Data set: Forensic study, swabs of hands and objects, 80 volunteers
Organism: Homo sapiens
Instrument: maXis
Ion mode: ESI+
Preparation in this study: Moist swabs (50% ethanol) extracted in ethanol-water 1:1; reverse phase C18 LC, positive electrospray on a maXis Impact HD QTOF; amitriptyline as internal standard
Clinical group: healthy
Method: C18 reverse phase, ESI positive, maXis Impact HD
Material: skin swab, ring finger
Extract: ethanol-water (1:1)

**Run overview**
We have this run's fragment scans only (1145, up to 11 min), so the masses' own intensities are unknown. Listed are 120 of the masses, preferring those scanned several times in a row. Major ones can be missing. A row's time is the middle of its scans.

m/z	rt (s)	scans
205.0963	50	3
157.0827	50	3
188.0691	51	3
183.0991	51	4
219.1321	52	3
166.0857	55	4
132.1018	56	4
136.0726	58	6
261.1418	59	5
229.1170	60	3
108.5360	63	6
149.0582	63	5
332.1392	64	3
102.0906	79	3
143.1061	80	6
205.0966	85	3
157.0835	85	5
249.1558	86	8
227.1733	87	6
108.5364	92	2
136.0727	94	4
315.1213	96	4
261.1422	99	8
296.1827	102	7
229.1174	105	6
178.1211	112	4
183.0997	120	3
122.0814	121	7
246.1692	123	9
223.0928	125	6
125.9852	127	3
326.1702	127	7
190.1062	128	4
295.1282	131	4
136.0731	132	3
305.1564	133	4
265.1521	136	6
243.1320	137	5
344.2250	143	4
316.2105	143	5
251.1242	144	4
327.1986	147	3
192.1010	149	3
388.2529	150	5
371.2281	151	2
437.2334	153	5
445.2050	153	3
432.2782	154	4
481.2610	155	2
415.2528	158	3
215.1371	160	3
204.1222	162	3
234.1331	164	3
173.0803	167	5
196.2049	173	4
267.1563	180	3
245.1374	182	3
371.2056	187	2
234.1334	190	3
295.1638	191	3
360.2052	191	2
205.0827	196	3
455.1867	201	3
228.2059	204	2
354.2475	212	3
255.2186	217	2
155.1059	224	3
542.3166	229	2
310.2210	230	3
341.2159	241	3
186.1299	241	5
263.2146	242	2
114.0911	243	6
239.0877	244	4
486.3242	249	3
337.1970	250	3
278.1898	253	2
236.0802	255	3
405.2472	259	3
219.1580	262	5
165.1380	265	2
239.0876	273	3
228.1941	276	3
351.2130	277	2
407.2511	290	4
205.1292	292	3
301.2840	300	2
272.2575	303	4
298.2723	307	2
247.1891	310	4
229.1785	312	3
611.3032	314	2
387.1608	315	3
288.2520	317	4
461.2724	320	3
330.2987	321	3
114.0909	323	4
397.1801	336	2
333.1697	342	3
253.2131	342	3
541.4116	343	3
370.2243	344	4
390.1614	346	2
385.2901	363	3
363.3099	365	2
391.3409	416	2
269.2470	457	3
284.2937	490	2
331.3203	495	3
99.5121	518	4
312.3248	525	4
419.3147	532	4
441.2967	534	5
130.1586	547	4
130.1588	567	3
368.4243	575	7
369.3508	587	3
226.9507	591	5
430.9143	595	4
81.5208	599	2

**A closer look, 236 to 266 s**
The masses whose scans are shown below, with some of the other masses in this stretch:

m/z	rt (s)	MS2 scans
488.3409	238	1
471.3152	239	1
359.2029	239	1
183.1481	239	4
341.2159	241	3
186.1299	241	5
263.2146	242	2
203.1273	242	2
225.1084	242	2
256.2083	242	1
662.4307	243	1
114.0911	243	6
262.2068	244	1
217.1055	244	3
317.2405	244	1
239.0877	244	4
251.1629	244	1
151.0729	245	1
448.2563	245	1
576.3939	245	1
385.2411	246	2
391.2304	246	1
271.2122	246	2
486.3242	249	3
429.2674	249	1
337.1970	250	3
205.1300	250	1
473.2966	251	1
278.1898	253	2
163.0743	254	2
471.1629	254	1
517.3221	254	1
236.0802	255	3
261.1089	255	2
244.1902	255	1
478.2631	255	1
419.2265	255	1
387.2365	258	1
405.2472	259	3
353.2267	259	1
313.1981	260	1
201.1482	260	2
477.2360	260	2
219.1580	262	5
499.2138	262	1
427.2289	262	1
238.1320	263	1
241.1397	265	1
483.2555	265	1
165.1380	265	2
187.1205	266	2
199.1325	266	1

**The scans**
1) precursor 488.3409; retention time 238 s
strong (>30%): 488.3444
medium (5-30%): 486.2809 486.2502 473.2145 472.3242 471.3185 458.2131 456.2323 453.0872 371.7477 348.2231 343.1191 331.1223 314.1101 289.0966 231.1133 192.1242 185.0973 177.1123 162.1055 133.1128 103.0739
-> Best ion formula, uncertain: C22H50NO10+. This spectrum alone may not be enough to confirm it.

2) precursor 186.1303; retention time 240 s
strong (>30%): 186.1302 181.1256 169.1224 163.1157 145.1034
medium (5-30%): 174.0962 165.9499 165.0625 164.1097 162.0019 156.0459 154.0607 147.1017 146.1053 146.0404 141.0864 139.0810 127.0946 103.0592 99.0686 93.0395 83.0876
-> Unassigned.

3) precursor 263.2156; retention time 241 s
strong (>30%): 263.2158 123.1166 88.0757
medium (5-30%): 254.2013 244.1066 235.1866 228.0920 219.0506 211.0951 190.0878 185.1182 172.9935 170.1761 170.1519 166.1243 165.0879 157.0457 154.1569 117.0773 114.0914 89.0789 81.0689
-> By mass alone: 88.0757 C4H10NO+.

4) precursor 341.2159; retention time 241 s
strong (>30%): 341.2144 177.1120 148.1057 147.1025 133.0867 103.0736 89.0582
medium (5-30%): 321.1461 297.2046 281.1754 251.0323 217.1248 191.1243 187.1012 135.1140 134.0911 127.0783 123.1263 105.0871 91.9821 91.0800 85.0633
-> Composition C15H33O8+; not identified further. A better scan would help confirm this. Much of the strong signal is not assigned to this ion.

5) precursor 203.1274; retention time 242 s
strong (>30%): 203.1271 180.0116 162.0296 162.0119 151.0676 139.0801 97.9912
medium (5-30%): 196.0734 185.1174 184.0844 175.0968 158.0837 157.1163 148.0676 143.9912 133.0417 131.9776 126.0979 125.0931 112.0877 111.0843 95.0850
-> Composition C10H19O4+; not identified further. A better scan would help confirm this. Much of the strong signal is not assigned to this ion.

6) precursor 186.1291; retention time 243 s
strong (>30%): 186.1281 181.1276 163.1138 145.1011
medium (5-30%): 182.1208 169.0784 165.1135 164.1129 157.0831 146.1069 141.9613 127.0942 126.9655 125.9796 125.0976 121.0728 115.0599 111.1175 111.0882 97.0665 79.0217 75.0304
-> By mass alone: 145.1011 C11H13+.

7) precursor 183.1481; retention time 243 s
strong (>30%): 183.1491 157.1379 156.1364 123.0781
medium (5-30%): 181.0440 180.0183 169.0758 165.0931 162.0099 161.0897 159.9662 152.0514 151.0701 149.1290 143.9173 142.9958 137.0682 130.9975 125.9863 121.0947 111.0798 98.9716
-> Best ion formula, uncertain: C10H19N2O+. A better scan would help confirm this. Much of the strong signal is not assigned to this ion.

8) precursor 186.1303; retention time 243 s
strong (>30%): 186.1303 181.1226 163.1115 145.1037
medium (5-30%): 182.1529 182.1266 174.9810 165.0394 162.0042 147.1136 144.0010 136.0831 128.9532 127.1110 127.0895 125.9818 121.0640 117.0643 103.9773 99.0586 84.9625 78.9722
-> No annotation.

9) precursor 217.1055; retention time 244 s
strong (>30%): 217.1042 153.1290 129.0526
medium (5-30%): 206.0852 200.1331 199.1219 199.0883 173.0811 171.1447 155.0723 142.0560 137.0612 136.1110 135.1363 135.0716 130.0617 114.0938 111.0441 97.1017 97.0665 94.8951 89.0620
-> By mass alone: 111.0441 C6H7O2+.

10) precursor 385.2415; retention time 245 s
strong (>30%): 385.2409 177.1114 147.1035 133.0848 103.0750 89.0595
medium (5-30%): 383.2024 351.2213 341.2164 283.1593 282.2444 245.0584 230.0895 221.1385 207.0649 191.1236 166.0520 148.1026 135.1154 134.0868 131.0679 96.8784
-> Peaks explained: 133.0848 C6H13O3+, 103.0750 C5H11O2+. Likely formula C17H36O9 ([M+H]+, ion C17H37O9+).

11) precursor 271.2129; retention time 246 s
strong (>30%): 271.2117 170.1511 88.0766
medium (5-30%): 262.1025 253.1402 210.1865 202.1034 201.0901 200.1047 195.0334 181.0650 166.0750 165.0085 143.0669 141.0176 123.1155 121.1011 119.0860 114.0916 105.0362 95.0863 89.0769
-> By mass alone: 121.1011 C9H13+, 114.0916 C6H12NO+, 88.0766 C4H10NO+.

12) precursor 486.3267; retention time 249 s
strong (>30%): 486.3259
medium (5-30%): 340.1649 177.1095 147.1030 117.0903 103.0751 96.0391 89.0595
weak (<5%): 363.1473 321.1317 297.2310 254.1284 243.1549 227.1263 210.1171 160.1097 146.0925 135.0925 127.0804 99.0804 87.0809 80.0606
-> By mass alone: 89.0595 C4H9O2+, 87.0809 C5H11O+. Often a marker: 89.0595 (polyethylene glycol unit); isomers are possible.

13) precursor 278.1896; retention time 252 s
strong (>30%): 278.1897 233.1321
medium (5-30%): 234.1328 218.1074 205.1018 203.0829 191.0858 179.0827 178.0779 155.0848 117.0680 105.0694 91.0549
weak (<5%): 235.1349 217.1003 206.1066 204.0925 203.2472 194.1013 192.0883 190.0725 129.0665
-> Composition C20H24N+; not identified further. Confidence 1.00.

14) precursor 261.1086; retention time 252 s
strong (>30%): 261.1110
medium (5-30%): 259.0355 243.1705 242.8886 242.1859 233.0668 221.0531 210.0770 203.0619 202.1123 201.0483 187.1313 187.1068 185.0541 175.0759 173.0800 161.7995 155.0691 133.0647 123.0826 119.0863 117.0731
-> Best ion formula, uncertain: C13H18NaO4+. This ion alone may not settle the call.

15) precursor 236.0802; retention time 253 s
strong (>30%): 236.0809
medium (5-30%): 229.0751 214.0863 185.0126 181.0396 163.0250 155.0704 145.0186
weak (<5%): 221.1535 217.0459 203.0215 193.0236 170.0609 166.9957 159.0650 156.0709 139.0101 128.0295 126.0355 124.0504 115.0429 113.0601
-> By mass alone: 155.0704 C8H11O3+, 113.0601 C6H9O2+.

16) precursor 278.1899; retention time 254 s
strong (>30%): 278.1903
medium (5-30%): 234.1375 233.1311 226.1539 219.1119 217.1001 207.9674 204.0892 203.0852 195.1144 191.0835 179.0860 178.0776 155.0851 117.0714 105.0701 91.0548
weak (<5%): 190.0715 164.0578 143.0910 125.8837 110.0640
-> Composition C20H24N+; not identified further.

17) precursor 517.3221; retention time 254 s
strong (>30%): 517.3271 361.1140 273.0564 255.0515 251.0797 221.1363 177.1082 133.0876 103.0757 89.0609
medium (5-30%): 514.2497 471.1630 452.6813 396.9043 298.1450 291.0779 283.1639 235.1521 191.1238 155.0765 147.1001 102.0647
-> By mass alone: 103.0757 C5H11O2+, 102.0647 C3H8N3O+.

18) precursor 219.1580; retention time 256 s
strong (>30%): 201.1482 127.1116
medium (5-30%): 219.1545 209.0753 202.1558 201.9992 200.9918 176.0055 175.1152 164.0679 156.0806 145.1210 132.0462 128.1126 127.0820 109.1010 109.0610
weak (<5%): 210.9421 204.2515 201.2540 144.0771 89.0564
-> Tentatively the lipid MG 8:0 (C11H22O4, [M+H]+). A better scan would help confirm this. Confidence 0.52.

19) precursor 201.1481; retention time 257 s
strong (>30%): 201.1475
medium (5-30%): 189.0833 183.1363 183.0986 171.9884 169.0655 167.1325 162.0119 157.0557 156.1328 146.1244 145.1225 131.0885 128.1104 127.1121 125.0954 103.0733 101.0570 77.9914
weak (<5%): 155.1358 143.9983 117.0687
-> Assigned product ions: 145.1225 C8H17O2+, 127.1121 C8H15O+. Best ion formula, uncertain: C11H21O3+.

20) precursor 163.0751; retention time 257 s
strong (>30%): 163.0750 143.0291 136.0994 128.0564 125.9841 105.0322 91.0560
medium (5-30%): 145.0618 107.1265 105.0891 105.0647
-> Likely formula C10H10O2 ([M+H]+, ion C10H11O2+). Much of the strong signal is not assigned to this ion.

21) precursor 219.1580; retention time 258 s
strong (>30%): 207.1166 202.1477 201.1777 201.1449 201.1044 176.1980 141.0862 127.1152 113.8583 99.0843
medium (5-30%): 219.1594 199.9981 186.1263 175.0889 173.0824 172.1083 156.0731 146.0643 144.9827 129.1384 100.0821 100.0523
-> Composition C11H23O4+; not identified further. A better scan would help confirm this. Much of the strong signal is not assigned to this ion.

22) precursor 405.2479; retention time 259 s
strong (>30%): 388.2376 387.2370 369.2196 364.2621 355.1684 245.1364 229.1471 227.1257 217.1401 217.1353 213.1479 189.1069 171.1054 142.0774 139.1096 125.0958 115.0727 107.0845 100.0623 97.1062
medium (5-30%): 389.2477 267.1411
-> Composition C20H37O8+; not identified further. A better scan would help confirm this. Much of the strong signal is not assigned to this ion.

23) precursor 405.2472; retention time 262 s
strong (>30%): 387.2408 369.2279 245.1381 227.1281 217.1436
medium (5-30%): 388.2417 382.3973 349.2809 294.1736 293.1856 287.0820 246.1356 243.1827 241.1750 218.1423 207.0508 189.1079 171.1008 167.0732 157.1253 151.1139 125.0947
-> Composition C20H37O8+; not identified further. A better scan would help confirm this.

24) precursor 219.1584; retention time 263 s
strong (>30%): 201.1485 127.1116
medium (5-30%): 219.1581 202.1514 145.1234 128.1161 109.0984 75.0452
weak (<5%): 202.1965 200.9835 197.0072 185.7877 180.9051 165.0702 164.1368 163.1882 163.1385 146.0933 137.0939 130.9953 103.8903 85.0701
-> Tentatively the lipid MG 8:0 (C11H22O4, [M+H]+). A better scan would help confirm this. Confidence 0.52.

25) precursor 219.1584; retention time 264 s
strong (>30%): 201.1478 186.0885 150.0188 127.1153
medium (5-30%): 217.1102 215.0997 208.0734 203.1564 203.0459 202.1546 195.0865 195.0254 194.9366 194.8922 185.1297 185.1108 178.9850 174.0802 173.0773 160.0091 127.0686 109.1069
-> Tentatively the lipid MG 8:0 (C11H22O4, [M+H]+). Much of the strong signal is not assigned to this ion.

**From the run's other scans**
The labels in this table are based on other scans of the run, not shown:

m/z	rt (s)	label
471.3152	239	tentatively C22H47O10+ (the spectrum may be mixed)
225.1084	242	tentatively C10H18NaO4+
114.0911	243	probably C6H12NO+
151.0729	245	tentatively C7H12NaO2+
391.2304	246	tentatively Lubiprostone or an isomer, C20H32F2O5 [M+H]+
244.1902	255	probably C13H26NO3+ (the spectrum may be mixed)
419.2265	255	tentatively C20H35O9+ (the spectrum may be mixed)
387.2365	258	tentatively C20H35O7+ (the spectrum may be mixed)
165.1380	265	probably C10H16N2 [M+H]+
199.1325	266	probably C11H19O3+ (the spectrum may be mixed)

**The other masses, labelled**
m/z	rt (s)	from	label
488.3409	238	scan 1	tentatively C22H50NO10+
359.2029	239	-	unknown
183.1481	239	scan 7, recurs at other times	tentatively C10H19N2O+ (the spectrum may be mixed) (perhaps background, or a peak's tail)
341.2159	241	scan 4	probably C15H33O8+ (the spectrum may be mixed), in a PEG-type series, so probably a contaminant
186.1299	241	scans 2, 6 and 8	unknown
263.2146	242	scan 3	unknown
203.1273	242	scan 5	probably C10H19O4+ (the spectrum may be mixed)
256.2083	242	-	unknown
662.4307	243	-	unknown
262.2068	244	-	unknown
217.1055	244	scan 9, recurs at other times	unknown (perhaps background, or a peak's tail)
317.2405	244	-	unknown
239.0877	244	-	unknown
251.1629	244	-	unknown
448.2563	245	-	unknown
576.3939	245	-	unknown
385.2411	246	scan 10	probably C17H36O9 [M+H]+, in a PEG-type series, so probably a contaminant
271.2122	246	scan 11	unknown
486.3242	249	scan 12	unknown
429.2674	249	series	likely an ethoxylated polymer, one of a series 44.026 Da apart in neutral mass
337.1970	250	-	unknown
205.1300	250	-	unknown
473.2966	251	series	likely an ethoxylated polymer, one of a series 44.026 Da apart in neutral mass
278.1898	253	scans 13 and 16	C20H24N+
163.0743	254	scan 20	probably C10H10O2 [M+H]+ (the spectrum may be mixed)
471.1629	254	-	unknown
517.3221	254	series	likely an ethoxylated polymer, one of a series 44.026 Da apart in neutral mass
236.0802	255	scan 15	unknown
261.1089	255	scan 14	tentatively C13H18NaO4+
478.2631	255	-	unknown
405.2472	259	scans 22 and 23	probably C20H37O8+ (the spectrum may be mixed)
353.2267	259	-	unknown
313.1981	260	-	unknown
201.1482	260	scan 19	tentatively C11H21O3+
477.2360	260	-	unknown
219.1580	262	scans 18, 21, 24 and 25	tentatively MG 8:0, C11H22O4 [M+H]+
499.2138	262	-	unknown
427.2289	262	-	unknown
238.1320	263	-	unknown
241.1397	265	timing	probably [M+Na]+ of the molecule that gives 219.1580 (tentatively MG 8:0)
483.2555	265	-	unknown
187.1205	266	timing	probably [M+Na]+ of the molecule that gives 165.1380 (C10H16N2)

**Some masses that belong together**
- At 262 s, 2 masses probably come from one molecule, tentatively MG 8:0 (C11H22O4): 219.1580 [M+H]+ and 241.1397 [M+Na]+.
- At 265 s, 2 masses probably come from one molecule, C10H16N2: 165.1380 [M+H]+ and 187.1205 [M+Na]+.